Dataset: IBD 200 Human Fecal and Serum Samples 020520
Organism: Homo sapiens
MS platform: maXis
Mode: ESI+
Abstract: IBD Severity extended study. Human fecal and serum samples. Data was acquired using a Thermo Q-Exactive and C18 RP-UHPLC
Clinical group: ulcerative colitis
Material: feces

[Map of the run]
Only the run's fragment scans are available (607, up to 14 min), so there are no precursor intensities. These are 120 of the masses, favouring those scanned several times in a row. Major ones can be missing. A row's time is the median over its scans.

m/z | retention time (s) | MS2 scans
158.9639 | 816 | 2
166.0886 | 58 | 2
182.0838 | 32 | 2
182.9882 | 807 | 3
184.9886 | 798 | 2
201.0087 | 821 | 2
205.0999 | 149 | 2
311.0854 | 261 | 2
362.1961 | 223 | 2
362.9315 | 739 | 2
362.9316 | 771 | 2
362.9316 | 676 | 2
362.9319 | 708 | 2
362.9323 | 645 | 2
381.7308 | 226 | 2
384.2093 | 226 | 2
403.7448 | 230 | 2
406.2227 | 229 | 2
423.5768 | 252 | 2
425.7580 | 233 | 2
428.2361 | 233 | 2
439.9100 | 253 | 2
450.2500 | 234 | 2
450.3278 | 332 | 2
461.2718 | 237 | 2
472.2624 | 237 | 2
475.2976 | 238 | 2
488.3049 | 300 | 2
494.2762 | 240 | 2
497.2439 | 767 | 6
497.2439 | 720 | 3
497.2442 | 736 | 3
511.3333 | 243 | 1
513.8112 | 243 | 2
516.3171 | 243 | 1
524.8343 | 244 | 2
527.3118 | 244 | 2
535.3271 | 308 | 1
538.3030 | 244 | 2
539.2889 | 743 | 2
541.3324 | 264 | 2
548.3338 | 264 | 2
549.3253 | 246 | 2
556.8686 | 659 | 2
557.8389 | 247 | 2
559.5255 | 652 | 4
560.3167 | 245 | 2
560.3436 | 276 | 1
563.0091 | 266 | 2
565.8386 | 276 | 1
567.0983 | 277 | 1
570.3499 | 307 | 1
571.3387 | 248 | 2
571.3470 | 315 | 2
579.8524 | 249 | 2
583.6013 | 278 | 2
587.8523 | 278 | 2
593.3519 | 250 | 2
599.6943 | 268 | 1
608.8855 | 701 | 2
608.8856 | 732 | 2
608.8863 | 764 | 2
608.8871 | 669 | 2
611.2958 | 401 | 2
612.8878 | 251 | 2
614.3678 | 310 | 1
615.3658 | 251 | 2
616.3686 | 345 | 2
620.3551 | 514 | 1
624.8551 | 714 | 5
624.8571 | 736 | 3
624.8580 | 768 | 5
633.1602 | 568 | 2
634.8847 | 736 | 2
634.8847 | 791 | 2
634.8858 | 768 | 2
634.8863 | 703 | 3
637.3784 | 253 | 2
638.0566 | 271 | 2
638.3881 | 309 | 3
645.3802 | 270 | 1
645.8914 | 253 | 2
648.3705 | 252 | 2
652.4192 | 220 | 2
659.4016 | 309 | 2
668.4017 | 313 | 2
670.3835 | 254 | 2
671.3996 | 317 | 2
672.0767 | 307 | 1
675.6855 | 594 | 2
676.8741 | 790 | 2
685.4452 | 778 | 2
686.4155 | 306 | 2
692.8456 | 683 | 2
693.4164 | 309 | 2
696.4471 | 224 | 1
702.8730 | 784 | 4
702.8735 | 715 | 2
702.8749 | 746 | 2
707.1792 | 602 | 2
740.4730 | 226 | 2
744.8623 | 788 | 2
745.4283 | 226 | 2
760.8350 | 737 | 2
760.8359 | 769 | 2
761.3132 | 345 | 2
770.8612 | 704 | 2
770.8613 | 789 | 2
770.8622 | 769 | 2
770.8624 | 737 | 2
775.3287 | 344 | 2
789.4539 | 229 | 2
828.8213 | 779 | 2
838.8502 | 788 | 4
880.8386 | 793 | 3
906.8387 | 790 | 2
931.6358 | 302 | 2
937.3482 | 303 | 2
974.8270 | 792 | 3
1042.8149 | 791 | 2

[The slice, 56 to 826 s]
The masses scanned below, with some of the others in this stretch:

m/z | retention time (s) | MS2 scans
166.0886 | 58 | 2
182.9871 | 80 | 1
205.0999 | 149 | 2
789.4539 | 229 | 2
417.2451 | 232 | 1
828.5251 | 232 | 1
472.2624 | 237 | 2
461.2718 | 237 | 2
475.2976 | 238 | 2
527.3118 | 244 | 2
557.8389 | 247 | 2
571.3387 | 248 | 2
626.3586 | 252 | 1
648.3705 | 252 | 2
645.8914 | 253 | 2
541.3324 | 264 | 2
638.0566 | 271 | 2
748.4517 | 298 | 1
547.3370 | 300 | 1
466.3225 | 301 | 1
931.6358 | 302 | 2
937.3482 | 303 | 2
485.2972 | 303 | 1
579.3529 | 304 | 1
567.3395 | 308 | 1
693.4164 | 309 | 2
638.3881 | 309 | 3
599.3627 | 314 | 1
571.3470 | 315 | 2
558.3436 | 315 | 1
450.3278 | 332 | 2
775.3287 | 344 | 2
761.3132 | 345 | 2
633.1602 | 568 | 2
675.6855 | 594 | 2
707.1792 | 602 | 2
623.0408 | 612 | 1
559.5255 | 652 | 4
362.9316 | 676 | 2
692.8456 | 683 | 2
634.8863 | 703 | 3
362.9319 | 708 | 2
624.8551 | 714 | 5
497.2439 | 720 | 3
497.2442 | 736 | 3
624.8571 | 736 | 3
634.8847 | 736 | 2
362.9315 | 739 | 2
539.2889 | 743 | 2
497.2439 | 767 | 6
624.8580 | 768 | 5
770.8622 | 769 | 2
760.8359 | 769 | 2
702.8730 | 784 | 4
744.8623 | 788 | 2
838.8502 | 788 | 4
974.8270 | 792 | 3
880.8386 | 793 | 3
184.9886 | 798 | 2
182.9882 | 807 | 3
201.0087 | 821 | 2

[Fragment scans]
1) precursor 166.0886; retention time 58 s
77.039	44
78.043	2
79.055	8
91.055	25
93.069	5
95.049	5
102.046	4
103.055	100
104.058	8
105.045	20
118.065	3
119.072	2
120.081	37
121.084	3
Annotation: Tentatively Phenylalanine, NC(Cc1ccccc1)C(=O)O (C9H11NO2, [M+H]+). (p = 0.67).
Ranked candidates for C9H11NO2 [M+H]+:
Phenylalanine, NC(Cc1ccccc1)C(=O)O: 0.67
something else: 0.33
Peak assignments:
77.039 C6H5+
79.055 C6H7+
91.055 C7H7+
93.069 C7H9+
95.049 C6H7O+
103.055 C8H7+
120.081 C8H10N+

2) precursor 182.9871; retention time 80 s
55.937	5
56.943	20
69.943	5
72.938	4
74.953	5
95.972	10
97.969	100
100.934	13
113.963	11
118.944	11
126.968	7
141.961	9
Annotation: Likely inorganic or metal-containing ion. (p = 0.80)

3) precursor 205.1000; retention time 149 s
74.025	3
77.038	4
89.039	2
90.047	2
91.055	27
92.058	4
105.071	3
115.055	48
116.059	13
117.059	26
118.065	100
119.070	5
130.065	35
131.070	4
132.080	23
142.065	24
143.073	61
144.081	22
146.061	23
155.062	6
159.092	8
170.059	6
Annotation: Tentatively Tryptophan, NC(Cc1c[nH]c2ccccc12)C(=O)O (C11H12N2O2, [M+H]+). (p = 0.51).
Ranked candidates for C11H12N2O2 [M+H]+:
Tryptophan, NC(Cc1c[nH]c2ccccc12)C(=O)O: 0.51
something else: 0.49
Peak assignments:
77.038 C6H5+
91.055 C7H7+
115.055 C9H7+
118.065 C8H8N+
130.065 C9H8N+
132.080 C9H10N+
142.065 C10H8N+
146.061 C9H8NO+
159.092 C10H11N2+
170.059 C11H8NO+

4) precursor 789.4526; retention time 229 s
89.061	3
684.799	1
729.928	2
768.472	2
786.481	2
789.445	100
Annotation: Best ion formula, uncertain: C34H70NaO18+. This scan alone may not settle the call.

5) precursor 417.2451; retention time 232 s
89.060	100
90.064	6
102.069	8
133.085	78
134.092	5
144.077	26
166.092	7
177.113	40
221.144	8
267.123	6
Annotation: Reads as magnesium adduct ion (MgC13H37N4O9+). (p = 0.59)

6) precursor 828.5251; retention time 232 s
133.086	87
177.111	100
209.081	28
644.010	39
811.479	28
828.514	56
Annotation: Best ion formula, uncertain: C36H78NO19+. This scan alone may not settle the call. (p = 0.68).
Ranked candidates for C36H74O19 [M+NH4]+:
OCCOCCOCCOCCOCCOCCOCCOCCOCCOCCOCCOCCOCCOCCOCCOCCOCCOCCO: 0.40
something else: 0.60
Peak assignments:
209.081 C11H13O4+
828.514 precursor

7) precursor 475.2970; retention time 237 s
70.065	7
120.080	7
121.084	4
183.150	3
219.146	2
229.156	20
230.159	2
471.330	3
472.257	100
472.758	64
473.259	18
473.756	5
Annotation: Likely formula C25H38N4O5 ([M+H]+, ion C25H39N4O5+). Much of the strong signal is not assigned to this ion.

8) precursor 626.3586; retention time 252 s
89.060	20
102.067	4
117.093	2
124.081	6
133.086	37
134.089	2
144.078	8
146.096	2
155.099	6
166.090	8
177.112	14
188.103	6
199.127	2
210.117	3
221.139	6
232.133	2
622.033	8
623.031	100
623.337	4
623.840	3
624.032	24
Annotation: Best ion formula, uncertain: C33H48N5O7+. Another ion of the same compound would help confirm this.

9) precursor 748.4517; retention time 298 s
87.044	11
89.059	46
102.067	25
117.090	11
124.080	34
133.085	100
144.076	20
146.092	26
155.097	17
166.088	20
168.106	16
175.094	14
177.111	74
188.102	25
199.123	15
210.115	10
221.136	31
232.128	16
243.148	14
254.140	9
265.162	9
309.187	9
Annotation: Best ion formula, uncertain: C32H66N3O16+. (p = 0.58).
Ranked candidates for C32H65N3O16 [M+H]+:
[N-]=[N+]=NCCOCCOCCOCCOCCOCCOCCOCCOCCOCCOCCOCCOCCOCCOCCOCCO: 0.46
something else: 0.54
Peak assignments:
87.044 C4H7O2+
89.059 C4H9O2+
102.067 C3H8N3O+
117.090 C6H13O2+
199.123 C13H15N2+
243.148 C15H19N2O+
254.140 C13H20NO4+
265.162 C12H25O6+

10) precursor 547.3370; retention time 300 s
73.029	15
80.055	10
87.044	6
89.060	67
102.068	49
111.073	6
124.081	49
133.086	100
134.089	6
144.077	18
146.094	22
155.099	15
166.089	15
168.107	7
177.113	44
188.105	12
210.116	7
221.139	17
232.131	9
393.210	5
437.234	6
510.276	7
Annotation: Likely dodecaethylene glycol, OCCOCCOCCOCCOCCOCCOCCOCCOCCOCCOCCOCCO (C24H50O13, [M+H]+). (p = 0.81).
Ranked candidates for C24H50O13 [M+H]+:
dodecaethylene glycol, OCCOCCOCCOCCOCCOCCOCCOCCOCCOCCOCCOCCO: 0.81
something else: 0.19
Peak assignments:
73.029 C3H5O2+
87.044 C4H7O2+
89.060 C4H9O2+

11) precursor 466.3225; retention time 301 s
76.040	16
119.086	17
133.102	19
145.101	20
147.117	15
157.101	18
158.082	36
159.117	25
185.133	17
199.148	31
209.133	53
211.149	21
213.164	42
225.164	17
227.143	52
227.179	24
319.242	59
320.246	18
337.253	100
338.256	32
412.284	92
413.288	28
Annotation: Likely glycocholic acid, CC(CCC(=O)NCC(=O)O)C1CCC2C3C(O)CC4CC(O)CCC4(C)C3CC(O)C12C (C26H43NO6, [M+H]+). (p = 0.89). Likely class: Steroids and steroid derivatives.
Ranked candidates for C26H43NO6 [M+H]+:
glycocholic acid, CC(CCC(=O)NCC(=O)O)C1CCC2C3C(O)CC4CC(O)CCC4(C)C3CC(O)C12C: 0.89
something else: 0.11
Peak assignments:
76.040 C2H6NO2+
119.086 C9H11+
145.101 C11H13+
147.117 C11H15+
157.101 C12H13+
158.082 C7H12NO3+
159.117 C12H15+
185.133 C14H17+
199.148 C15H19+
209.133 C16H17+
211.149 C16H19+
213.164 C16H21+
225.164 C17H21+
227.143 C16H19O+
227.179 C17H23+
319.242 C24H31+
337.253 C24H33O+
412.284 C26H38NO3+

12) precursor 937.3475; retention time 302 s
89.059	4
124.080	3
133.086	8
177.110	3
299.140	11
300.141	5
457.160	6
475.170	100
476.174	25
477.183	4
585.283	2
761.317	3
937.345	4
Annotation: Tentatively Bilirubin diglucuronide, C=CC1=C(C)C(=Cc2[nH]c(Cc3[nH]c(C=C4NC(=O)C(C)=C4C=C)c(C)c3CCC(=O)OC3OC(C(=O)O)C(O)C(O)C3O)c(CCC(=O)OC3OC(C(=O)O)C(O)C(O)C3O)c2C)NC1=O or a related isomer (C45H52N4O18, [M+H]+). (p = 0.52). Likely class: Tetrapyrroles and derivatives.
Ranked candidates for C45H52N4O18 [M+H]+:
Bilirubin diglucuronide, C=CC1=C(C)C(=Cc2[nH]c(Cc3[nH]c(C=C4NC(=O)C(C)=C4C=C)c(C)c3CCC(=O)OC3OC(C(=O)O)C(O)C(O)C3O)c(CCC(=O)OC3OC(C(=O)O)C(O)C(O)C3O)c2C)NC1=O: 0.30
C=CC1=C(C)C(OC(=O)C2OC(O)C(O)C(O)C2O)=NC1=Cc1[nH]c(Cc2[nH]c(C=C3N=C(OC(=O)C4OC(O)C(O)C(O)C4O)C(C=C)=C3C)c(C)c2CCC(=O)O)c(CCC(=O)O)c1C: 0.04
something else: 0.66
Peak assignments:
89.059 C4H9O2+
937.345 precursor

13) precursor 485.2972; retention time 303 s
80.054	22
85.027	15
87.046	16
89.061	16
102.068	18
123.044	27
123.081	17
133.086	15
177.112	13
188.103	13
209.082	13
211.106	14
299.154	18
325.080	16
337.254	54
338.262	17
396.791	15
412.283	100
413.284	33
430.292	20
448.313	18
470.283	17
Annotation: Best ion formula, uncertain: C22H45O11+. Another ion of the same compound would help confirm this. Much of the strong signal is not assigned to this ion.

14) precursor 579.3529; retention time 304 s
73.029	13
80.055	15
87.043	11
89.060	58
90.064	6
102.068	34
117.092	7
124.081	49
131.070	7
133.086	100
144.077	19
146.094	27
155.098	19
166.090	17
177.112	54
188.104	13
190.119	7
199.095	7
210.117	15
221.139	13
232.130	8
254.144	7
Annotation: Best ion formula, uncertain: C32H51O9+. Another ion of the same compound would help confirm this. (p = 0.55).
Peak assignments:
73.029 C3H5O2+
87.043 C4H7O2+
117.092 C6H13O2+
199.095 C10H15O4+

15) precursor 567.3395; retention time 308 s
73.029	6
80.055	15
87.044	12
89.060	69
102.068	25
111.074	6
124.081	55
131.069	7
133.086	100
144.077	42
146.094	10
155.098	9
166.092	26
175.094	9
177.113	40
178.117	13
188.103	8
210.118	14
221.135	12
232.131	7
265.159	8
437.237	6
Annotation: Best ion formula, uncertain: C27H51O12+. (p = 0.70).
Ranked candidates for C27H52O13 [M+H-H2O]+:
C#CCOCCOCCOCCOCCOCCOCCOCCOCCOCCOCCOCCOCCO: 0.40
CC=C(C)C(=O)OCCOCCOCCOCCOCCOCCOCCOCCOCCOCCOCCO: 0.03
something else: 0.57
Peak assignments:
73.029 C3H5O2+
87.044 C4H7O2+
89.060 C4H9O2+
265.159 C19H21O+
437.237 C20H37O10+

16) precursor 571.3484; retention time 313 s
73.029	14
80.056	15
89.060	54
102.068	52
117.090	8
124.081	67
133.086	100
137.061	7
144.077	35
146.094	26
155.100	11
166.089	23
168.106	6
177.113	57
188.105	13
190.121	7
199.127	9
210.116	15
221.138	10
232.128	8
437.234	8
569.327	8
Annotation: Best ion formula, uncertain: C30H51O10+. This scan alone may not settle the call. (p = 0.73).
Ranked candidates for C30H50O10 [M+H]+:
CC(CCC(=O)O)C1CCC2C3C(O)CC4CC(OC5OC(CO)C(O)C(O)C5O)CCC4(C)C3CC(O)C12C: 0.29
something else: 0.71
Peak assignments:
73.029 C3H5O2+
89.060 C4H9O2+
117.090 C6H13O2+
137.061 C8H9O2+
437.234 C20H37O10+

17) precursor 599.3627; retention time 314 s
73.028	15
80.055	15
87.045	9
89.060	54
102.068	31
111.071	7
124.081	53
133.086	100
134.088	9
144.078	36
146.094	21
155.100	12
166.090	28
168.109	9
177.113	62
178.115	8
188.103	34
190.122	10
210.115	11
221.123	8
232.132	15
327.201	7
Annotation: Likely HO-PEG14-OH, OCCOCCOCCOCCOCCOCCOCCOCCOCCOCCOCCOCCOCCOCCO or a close isomer (C28H58O15, [M+H-2H2O]+). (p = 0.72).
Ranked candidates:
HO-PEG14-OH, OCCOCCOCCOCCOCCOCCOCCOCCOCCOCCOCCOCCOCCOCCO as [M+H-2H2O]+: 0.44
CCOC(=O)CCOCCOCCOCCOCCOCCOCCOCCOCCOCCC(=O)OC(C)(C)C as [M+H]+: 0.08
C=CCOCCOCCOCCOCCOCCOCCOCCOCCOCCOCCOCCC(=O)OCC as [M+H]+: 0.03
CCOC(=O)CCOCCOCCOCCOCCOCCOCCOCCOCCOCCOC1CCCCO1 as [M+H]+: 0.03
something else: 0.42
Peak assignments:
73.028 C3H5O2+
87.045 C4H7O2+
89.060 C4H9O2+
327.201 C14H31O8+

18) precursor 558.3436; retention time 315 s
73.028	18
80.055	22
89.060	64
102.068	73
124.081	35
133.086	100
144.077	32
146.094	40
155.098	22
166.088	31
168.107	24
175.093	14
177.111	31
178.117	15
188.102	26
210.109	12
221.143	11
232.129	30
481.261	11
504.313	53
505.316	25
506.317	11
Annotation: Likely formula C29H51NO7S ([M+H]+, ion C29H52NO7S+). (p = 0.75). Likely class: Steroids and steroid derivatives. This scan alone may not settle the call.
Ranked candidates for C29H51NO7S [M+H]+:
CC(CCCC(C)C1CCC2C3C(O)CC4CC(O)CCC4(C)C3CC(O)C12C)C(=O)NCCS(=O)(=O)O: 0.22
CC(CCCC(C)C1C(O)CC2C3C(O)CC4CC(O)CCC4(C)C3CCC21C)C(=O)NCCS(=O)(=O)O (in silico): 0.05
CC(CCCC(C)C1CCC2C3C(O)CC4CC(O)CC(O)C4(C)C3CCC12C)C(=O)NCCS(=O)(=O)O: 0.04
something else: 0.69
Peak assignments:
73.028 C3H5O2+
481.261 C26H41O6S+
504.313 C29H46NO4S+

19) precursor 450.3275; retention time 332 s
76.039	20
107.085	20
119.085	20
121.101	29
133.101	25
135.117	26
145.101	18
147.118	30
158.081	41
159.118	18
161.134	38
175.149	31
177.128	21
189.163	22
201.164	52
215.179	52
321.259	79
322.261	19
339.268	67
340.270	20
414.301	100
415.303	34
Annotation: Likely Glycoursodeoxycholic acid, CC(CCC(=O)NCC(=O)O)C1CCC2C3C(O)CC4CC(O)CCC4(C)C3CCC12C (C26H43NO5, [M+H]+). (p = 0.82). Likely class: Steroids and steroid derivatives.
Ranked candidates for C26H43NO5 [M+H]+:
Glycoursodeoxycholic acid, CC(CCC(=O)NCC(=O)O)C1CCC2C3C(O)CC4CC(O)CCC4(C)C3CCC12C: 0.82
glycodeoxycholic acid, CC(CCC(=O)NCC(=O)O)C1CCC2C3CCC4CC(O)CCC4(C)C3CC(O)C12C: 0.03
something else: 0.15
Peak assignments:
76.039 C2H6NO2+
107.085 C8H11+
119.085 C9H11+
121.101 C9H13+
135.117 C10H15+
145.101 C11H13+
147.118 C11H15+
158.081 C7H12NO3+
159.118 C12H15+
161.134 C12H17+
175.149 C13H19+
177.128 C12H17O+
189.163 C14H21+
201.164 C15H21+
215.179 C16H23+
321.259 C24H33+
339.268 C24H35O+
414.301 C26H40NO3+

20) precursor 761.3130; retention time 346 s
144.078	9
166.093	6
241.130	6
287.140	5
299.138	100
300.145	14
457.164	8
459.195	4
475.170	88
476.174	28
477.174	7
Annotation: Tentatively Bilirubin glucuronide, C=CC1=C(C)C(=Cc2[nH]c(Cc3[nH]c(C=C4NC(=O)C(C)=C4C=C)c(C)c3CCC(=O)O)c(CCC(=O)OC3OC(C(=O)O)C(O)C(O)C3O)c2C)NC1=O or a related isomer (C39H44N4O12, [M+H]+). (p = 0.52). Likely class: Tetrapyrroles and derivatives.
Ranked candidates for C39H44N4O12 [M+H]+:
Bilirubin glucuronide, C=CC1=C(C)C(=Cc2[nH]c(Cc3[nH]c(C=C4NC(=O)C(C)=C4C=C)c(C)c3CCC(=O)O)c(CCC(=O)OC3OC(C(=O)O)C(O)C(O)C3O)c2C)NC1=O: 0.23
mono(glucosyluronic acid)bilirubin, C=CC1=C(C)C(=Cc2[nH]c(Cc3[nH]c(C=C4NC(=O)C(C)=C4C=C)c(C)c3CCC(=O)OC3OC(C(=O)O)C(O)C(O)C3O)c(CCC(=O)O)c2C)NC1=O: 0.21
C=CC1=C(C)C(=Cc2[nH]c(Cc3[nH]c(C=C4NC(=O)C(C)=C4C=C)c(C)c3CCC(=O)O)c(CCC(=O)OC3C(O)C(O)OC(C(=O)O)C3O)c2C)NC1=O: 0.03
C=CC1=C(C)C(=Cc2[nH]c(Cc3[nH]c(C=C4NC(=O)C(C)=C4C=C)c(C)c3CCC(=O)O)c(CCC(=O)OC3C(O)OC(C(=O)O)C(O)C3O)c2C)NC1=O: 0.03
something else: 0.50
Peak assignments:
300.145 C14H22NO6+

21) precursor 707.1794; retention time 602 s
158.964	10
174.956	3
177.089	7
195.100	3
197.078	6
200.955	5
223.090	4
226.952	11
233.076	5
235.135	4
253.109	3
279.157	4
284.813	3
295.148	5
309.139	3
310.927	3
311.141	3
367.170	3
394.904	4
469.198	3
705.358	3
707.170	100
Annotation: Composition C30H36NaO18+; not identified further. Another ion of the same compound would help confirm this. (p = 0.91).
Peak assignments:
177.089 C9H14NaO2+
233.076 C11H14NaO4+
235.135 C14H19O3+
253.109 C13H17O5+

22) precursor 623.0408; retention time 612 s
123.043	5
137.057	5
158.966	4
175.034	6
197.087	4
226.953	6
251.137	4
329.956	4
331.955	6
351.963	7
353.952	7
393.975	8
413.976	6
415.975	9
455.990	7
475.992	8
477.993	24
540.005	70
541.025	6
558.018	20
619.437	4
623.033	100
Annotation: Likely inorganic or metal-containing ion. This scan alone may not settle the call. (p = 0.56)

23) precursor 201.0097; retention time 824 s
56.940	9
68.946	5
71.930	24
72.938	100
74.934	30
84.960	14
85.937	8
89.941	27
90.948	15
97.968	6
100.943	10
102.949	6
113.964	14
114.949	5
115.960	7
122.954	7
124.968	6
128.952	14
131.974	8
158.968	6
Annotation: Likely inorganic or metal-containing ion. (p = 0.80)

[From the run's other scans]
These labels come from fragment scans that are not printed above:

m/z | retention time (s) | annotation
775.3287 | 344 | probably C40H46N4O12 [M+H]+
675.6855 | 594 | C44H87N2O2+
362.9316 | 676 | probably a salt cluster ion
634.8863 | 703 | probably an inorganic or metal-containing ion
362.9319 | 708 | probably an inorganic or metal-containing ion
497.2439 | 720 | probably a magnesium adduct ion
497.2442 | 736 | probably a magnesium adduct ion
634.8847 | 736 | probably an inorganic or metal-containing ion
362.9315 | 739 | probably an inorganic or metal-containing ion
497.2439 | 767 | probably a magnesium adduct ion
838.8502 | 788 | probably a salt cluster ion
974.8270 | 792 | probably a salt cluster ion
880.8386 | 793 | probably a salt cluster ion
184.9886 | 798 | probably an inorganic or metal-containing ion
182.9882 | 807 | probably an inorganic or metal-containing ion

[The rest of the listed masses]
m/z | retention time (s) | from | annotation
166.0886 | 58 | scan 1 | tentatively Phenylalanine, C9H11NO2 [M+H]+
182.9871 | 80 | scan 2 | probably an inorganic or metal-containing ion
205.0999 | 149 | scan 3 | tentatively Tryptophan, C11H12N2O2 [M+H]+
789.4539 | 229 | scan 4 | tentatively C34H70NaO18+
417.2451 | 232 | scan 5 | probably a magnesium adduct ion, in a PEG-type series, so probably a contaminant
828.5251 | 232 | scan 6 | tentatively C36H78NO19+, in a PEG-type series, so probably a contaminant
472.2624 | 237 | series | probably an ethoxylated polymer, one of a series with steps of C2H4O
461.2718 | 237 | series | probably an ethoxylated polymer, one of a series with steps of C2H4O
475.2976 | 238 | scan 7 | probably C25H38N4O5 [M+H]+ (the spectrum may be mixed)
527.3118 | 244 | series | probably an ethoxylated polymer, one of a series with steps of C2H4O
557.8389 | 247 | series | probably an ethoxylated polymer, one of a series with steps of C2H4O
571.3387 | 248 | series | probably an ethoxylated polymer, one of a series with steps of C2H4O
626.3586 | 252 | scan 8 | tentatively C33H48N5O7+
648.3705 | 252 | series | probably an ethoxylated polymer, one of a series with steps of C2H4O
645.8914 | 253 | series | probably an ethoxylated polymer, one of a series with steps of C2H4O
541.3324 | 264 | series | probably an ethoxylated polymer, one of a series with steps of C2H4O
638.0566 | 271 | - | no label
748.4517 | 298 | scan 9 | tentatively C32H66N3O16+
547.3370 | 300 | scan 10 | likely dodecaethylene glycol, C24H50O13 [M+H]+, usually a lab contaminant
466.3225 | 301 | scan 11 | likely glycocholic acid, C26H43NO6 [M+H]+
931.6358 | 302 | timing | probably [2M+H]+ of the molecule that gives 466.3225 (likely glycocholic acid)
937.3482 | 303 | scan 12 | tentatively Bilirubin diglucuronide or an isomer, C45H52N4O18 [M+H]+
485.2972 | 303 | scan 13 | tentatively C22H45O11+ (the spectrum may be mixed)
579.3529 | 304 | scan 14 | tentatively C32H51O9+
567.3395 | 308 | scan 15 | tentatively C27H51O12+
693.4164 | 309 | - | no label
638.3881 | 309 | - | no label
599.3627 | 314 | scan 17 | likely HO-PEG14-OH or an isomer, C28H58O15 [M+H-2H2O]+, usually a lab contaminant
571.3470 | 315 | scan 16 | tentatively C30H51O10+
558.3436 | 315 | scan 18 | probably C29H51NO7S [M+H]+
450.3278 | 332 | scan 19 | likely Glycoursodeoxycholic acid, C26H43NO5 [M+H]+
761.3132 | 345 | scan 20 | tentatively Bilirubin glucuronide or an isomer, C39H44N4O12 [M+H]+
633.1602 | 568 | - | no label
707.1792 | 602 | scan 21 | probably C30H36NaO18+
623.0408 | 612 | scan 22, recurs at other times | probably an inorganic or metal-containing ion (perhaps background, or a peak's tail)
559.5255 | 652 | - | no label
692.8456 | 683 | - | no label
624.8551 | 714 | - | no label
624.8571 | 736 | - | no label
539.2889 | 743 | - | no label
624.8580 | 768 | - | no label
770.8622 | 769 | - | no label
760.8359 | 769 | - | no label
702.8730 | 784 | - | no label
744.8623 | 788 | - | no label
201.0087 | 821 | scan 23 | probably an inorganic or metal-containing ion

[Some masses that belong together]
- At 301 s, 2 masses probably come from one molecule, likely glycocholic acid (C26H43NO6): 466.3225 [M+H]+ and 931.6358 [2M+H]+.